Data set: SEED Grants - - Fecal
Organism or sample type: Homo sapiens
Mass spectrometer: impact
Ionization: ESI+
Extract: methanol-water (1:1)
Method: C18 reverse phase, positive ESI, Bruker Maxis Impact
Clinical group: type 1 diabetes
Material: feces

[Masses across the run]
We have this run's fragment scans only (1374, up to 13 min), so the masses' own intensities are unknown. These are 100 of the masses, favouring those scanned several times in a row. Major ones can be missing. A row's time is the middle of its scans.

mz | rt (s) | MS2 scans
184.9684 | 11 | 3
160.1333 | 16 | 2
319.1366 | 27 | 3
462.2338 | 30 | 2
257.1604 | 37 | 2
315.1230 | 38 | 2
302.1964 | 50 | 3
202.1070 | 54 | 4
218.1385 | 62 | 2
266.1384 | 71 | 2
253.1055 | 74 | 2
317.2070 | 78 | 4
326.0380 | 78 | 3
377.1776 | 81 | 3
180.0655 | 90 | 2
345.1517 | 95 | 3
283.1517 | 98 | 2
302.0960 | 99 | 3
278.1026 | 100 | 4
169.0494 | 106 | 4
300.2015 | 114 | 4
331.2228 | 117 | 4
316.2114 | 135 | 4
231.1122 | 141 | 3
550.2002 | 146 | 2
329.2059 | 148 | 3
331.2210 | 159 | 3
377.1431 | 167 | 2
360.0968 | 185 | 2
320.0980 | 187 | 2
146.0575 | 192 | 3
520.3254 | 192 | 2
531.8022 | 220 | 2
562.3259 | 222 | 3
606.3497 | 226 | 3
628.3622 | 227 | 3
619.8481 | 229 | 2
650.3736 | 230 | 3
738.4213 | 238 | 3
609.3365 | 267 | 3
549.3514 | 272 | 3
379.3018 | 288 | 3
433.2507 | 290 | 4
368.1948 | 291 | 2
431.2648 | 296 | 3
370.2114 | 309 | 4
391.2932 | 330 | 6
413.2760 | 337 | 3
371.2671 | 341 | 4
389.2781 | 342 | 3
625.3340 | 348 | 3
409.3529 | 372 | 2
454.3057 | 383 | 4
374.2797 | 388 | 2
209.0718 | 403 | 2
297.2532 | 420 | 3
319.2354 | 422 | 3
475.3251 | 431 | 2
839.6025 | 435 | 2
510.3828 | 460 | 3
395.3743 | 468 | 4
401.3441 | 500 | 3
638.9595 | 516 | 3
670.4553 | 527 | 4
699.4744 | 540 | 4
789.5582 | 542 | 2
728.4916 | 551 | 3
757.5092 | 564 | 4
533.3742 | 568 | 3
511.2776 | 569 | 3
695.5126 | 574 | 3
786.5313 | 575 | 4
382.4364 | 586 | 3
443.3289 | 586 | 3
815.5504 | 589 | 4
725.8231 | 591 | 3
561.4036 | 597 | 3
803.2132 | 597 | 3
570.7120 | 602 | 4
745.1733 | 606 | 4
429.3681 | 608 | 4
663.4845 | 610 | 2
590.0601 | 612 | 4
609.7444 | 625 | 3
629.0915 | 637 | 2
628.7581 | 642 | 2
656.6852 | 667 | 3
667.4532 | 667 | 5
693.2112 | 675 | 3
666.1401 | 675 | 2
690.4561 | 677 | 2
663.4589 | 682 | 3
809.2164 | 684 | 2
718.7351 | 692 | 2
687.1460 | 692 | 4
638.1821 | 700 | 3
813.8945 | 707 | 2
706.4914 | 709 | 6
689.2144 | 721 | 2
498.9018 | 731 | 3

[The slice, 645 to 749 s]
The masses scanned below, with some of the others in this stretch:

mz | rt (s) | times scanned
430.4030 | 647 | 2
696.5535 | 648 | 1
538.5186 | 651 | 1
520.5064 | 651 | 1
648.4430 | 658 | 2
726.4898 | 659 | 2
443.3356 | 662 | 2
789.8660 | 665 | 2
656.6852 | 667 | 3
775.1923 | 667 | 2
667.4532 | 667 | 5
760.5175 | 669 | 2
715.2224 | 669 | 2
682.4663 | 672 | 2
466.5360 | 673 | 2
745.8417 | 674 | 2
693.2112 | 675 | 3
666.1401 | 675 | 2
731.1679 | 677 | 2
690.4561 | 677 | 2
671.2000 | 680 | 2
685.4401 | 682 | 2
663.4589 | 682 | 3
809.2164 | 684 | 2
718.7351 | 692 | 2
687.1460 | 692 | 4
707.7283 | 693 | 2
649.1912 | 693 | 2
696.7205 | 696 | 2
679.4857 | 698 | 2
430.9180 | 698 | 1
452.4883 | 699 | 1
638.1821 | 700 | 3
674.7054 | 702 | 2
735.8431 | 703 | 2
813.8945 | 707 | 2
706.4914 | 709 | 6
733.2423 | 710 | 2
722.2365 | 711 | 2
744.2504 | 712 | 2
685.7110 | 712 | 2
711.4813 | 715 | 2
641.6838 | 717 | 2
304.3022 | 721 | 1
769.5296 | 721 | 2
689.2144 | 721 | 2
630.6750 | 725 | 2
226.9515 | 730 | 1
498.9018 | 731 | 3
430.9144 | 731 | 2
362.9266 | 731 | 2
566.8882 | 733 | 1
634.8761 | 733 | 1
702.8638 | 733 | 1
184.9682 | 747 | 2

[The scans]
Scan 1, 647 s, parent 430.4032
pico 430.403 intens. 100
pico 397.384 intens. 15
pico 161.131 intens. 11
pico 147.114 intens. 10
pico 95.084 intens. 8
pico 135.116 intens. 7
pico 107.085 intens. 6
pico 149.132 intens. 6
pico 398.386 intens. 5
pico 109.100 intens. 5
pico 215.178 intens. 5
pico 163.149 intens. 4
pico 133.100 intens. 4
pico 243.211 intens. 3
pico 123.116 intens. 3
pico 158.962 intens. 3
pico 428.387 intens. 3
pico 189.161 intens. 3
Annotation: Unknown.

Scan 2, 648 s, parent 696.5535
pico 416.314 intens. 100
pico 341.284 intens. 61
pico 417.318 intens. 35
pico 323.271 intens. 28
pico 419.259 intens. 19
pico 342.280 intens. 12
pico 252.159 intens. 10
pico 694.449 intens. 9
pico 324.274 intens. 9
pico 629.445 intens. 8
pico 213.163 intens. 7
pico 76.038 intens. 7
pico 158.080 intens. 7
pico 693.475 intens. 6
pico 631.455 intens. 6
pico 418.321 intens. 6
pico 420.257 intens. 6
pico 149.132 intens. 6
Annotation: Tentatively CCCCCC=CCC=CCCCCCCCC(=O)OC1CCC2(C)C(CCC3C2CCC2(C)C(C(C)CCC(=O)NCC(=O)O)CCC32)C1 or a related isomer (C44H73NO5, [M+H]+). (p = 0.68).
Annotated peaks:
  416.314 C26H42NO3+
  342.280 C23H36NO+
  341.284 C24H37O+
  323.271 C24H35+
  252.159 C14H22NO3+
  213.163 C16H21+
  158.080 C7H12NO3+
  149.132 C11H17+
  76.038 C2H6NO2+

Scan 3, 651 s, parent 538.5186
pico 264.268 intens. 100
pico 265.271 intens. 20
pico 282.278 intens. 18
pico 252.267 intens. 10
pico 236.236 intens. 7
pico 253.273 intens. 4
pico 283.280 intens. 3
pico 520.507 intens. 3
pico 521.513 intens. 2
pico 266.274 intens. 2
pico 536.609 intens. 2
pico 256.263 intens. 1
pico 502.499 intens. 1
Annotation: Fragments are those of a ceramide. Mass fits Cer 18:1;O2/16:0, C34H67NO3, as [M+H]+. Double-bond positions are not determined.
Annotated peaks:
  282.278 C18H36NO+
  264.268 C18H34N+
  252.267 C17H34N+
  236.236 C16H30N+

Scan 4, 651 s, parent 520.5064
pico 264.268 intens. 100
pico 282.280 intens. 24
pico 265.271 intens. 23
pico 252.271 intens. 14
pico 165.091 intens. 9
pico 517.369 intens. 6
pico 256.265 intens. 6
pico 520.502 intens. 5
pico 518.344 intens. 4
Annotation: Appears at about the same time as scan 3, and together they fit one molecule, C34H67NO3, as [M+H]+ there and [M+H-H2O]+ here. C34H67NO3, seen as [M+H-H2O]+: Cer 18:1;O2/16:0.
Annotated peaks:
  282.280 C18H36NO+
  264.268 C18H34N+
  256.265 C16H34NO+
  252.271 C17H34N+

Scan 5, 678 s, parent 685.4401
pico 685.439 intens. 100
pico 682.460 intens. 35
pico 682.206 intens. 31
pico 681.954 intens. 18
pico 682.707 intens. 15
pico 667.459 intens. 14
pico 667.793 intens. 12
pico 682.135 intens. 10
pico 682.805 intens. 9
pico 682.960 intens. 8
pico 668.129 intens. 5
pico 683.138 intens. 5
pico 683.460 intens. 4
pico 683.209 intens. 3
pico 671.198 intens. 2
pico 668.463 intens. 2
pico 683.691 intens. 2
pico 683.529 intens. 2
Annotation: Tentative composition C42H63NaO4P+. This ion alone may not settle the call. Much of the strong signal is not assigned to this ion.

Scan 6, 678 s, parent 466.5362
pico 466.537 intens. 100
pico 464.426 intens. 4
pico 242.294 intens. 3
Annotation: Likely inorganic or metal-containing ion. This scan alone may not settle the call. (p = 0.76)

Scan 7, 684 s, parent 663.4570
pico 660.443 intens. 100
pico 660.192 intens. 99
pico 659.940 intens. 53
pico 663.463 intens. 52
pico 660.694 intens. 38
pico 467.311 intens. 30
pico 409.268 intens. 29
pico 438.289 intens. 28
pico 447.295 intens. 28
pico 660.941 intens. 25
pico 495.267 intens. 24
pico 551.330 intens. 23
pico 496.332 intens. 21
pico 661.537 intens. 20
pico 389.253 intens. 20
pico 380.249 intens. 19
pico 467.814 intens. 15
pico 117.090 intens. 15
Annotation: Tentative composition C42H64O4P+. This scan alone may not settle the call. Much of the strong signal is not assigned to this ion.

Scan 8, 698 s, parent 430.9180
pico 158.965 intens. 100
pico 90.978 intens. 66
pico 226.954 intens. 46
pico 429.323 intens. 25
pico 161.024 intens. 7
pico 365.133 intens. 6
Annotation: Probably not a sample metabolite as such: salt cluster ion, C6H6O12Na7+. (p = 0.84)

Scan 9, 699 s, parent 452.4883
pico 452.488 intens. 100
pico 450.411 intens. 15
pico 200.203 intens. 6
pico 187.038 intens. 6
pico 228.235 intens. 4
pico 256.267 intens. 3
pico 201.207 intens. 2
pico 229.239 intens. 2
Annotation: Tentative composition C30H62NO+. This scan alone may not settle the call.

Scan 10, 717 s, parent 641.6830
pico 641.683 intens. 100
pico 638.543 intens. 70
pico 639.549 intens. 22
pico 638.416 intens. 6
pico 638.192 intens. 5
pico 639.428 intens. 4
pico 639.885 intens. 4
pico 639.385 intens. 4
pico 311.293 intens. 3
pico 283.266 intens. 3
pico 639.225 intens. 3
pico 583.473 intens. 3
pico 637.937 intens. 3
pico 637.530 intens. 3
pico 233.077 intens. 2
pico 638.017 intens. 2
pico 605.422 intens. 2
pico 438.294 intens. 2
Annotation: Likely inorganic or metal-containing ion. (p = 0.80)

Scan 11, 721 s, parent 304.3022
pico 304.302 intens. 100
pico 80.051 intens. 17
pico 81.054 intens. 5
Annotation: Tentatively Cetylpyridinium, CCCCCCCCCCCCCCCC[n+]1ccccc1 or a related isomer (C21H38N, [M]+). (p = 0.68). Likely class: Pyridines and derivatives.
Annotated peaks:
  304.302 precursor
  80.051 C5H6N+

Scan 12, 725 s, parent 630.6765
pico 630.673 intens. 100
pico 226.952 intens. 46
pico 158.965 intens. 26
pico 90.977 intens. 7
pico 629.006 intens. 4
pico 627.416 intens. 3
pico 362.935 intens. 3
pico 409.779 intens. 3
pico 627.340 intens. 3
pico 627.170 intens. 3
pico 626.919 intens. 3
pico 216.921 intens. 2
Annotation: Likely inorganic or metal-containing ion. (p = 0.80)

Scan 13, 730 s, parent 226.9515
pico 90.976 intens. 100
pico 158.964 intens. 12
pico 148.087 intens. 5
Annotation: Likely salt cluster ion. This scan alone may not settle the call. (p = 0.95)

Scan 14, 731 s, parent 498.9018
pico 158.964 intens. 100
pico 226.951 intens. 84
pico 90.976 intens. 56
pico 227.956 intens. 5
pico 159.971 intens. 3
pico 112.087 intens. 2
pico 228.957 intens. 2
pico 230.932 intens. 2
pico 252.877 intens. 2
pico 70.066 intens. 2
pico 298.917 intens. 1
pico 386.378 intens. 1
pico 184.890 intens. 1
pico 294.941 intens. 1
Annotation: Likely salt cluster ion. (p = 0.96)

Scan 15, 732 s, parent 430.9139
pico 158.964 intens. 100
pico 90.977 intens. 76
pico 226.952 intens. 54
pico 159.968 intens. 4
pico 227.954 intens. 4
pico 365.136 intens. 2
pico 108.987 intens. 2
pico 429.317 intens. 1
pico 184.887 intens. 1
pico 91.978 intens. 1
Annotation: Likely salt cluster ion. (p = 0.80)

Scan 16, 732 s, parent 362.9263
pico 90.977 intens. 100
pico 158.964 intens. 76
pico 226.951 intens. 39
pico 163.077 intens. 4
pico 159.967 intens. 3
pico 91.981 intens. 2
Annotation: Likely salt cluster ion. (p = 0.94)

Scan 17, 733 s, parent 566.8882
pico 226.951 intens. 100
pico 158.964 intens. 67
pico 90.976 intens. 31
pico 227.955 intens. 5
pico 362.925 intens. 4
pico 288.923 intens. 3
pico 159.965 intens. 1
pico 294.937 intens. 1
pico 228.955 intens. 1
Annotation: Likely salt cluster ion. (p = 0.80)

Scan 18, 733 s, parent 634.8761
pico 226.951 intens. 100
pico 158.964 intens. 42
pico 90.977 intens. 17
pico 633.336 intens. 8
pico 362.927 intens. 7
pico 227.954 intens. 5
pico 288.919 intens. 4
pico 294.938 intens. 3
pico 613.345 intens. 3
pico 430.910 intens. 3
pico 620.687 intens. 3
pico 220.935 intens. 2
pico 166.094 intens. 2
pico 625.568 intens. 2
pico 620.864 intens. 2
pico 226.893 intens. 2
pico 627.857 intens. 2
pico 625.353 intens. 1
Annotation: Likely salt cluster ion. (p = 0.80)

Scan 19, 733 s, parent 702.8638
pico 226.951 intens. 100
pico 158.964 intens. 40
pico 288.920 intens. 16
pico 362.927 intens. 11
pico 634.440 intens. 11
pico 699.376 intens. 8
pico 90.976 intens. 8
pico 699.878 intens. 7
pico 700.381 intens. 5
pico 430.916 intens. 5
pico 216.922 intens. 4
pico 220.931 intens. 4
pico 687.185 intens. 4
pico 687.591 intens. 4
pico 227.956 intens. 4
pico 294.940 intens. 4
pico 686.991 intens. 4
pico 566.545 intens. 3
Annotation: Likely salt cluster ion. (p = 0.82)

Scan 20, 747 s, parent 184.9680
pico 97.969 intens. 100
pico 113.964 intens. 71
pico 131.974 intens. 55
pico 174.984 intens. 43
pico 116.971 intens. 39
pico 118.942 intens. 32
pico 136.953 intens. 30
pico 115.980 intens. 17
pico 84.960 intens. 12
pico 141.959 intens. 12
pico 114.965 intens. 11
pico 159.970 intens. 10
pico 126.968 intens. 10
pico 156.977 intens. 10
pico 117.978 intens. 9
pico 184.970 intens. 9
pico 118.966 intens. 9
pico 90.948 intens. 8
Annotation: Likely inorganic or metal-containing ion. (p = 0.80)

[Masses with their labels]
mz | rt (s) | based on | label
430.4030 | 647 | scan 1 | unassigned
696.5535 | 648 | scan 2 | tentatively CCCCCC=CCC=CCCCCCCCC(=O)OC1CCC2(C)C(CCC3C2CCC2(C)C(C(C)CCC(=O)NCC(=O)O)CCC32)C1 or an isomer, C44H73NO5 [M+H]+
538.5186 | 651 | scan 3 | Cer 18:1;O2/16:0, C34H67NO3 [M+H]+
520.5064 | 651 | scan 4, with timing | probably [M+H-H2O]+ of the molecule that gives 538.5186 (Cer 18:1;O2/16:0)
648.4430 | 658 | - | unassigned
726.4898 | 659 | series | probably a PEG-type polymer or detergent, in a series 44.026 Da apart in neutral mass
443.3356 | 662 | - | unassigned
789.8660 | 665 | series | probably a PEG-type polymer or detergent, in a series 44.026 Da apart in neutral mass
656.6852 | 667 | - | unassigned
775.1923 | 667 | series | probably a PEG-type polymer or detergent, in a series 44.026 Da apart in neutral mass
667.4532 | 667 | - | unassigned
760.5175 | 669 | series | probably a PEG-type polymer or detergent, in a series 44.026 Da apart in neutral mass
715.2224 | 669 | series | probably a PEG-type polymer or detergent, in a series 44.026 Da apart in neutral mass
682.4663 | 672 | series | probably a PEG-type polymer or detergent, in a series 44.026 Da apart in neutral mass
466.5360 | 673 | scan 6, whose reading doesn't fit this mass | unassigned
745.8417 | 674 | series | probably a PEG-type polymer or detergent, in a series 44.026 Da apart in neutral mass
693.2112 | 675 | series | probably a PEG-type polymer or detergent, in a series 44.026 Da apart in neutral mass
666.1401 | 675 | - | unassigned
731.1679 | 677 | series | probably a PEG-type polymer or detergent, in a series 44.026 Da apart in neutral mass
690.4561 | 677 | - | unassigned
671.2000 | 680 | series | probably a PEG-type polymer or detergent, in a series 44.026 Da apart in neutral mass
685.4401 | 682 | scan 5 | tentatively C42H63NaO4P+ (the spectrum may be mixed)
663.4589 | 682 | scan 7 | tentatively C42H64O4P+ (the spectrum may be mixed)
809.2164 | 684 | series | probably a PEG-type polymer or detergent, in a series 44.026 Da apart in neutral mass
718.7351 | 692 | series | probably a PEG-type polymer or detergent, in a series 44.026 Da apart in neutral mass
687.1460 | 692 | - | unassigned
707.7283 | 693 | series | probably a PEG-type polymer or detergent, in a series 44.026 Da apart in neutral mass
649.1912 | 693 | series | probably a PEG-type polymer or detergent, in a series 44.026 Da apart in neutral mass
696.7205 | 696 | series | probably a PEG-type polymer or detergent, in a series 44.026 Da apart in neutral mass
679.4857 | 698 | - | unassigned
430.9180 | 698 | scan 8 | probably a salt cluster ion
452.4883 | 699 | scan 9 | tentatively C30H62NO+
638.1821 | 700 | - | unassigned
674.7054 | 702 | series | probably a PEG-type polymer or detergent, in a series 44.026 Da apart in neutral mass
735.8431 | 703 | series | probably a PEG-type polymer or detergent, in a series 44.026 Da apart in neutral mass
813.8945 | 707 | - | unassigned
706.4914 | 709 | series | probably a PEG-type polymer or detergent, in a series 44.026 Da apart in neutral mass
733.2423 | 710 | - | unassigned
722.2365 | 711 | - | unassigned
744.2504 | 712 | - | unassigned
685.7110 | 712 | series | probably a PEG-type polymer or detergent, in a series 44.026 Da apart in neutral mass
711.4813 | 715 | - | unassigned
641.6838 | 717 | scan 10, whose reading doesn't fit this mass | probably a PEG-type polymer or detergent, in a series 44.026 Da apart in neutral mass
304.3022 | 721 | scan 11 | tentatively Cetylpyridinium or an isomer, C21H38N [M]+, usually a lab contaminant
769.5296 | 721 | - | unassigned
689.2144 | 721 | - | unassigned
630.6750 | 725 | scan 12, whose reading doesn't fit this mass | probably a PEG-type polymer or detergent, in a series 44.026 Da apart in neutral mass
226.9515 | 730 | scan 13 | probably a salt cluster ion
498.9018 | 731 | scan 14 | probably a salt cluster ion
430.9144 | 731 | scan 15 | probably a salt cluster ion
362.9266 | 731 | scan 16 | probably a salt cluster ion
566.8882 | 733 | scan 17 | probably a salt cluster ion
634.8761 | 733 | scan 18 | probably a salt cluster ion
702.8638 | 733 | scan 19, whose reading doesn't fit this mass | unassigned
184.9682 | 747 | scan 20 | probably an inorganic or metal-containing ion

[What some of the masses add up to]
- At 651 s, 2 masses probably come from one molecule, Cer 18:1;O2/16:0 (C34H67NO3): 538.5186 [M+H]+ and 520.5064 [M+H-H2O]+.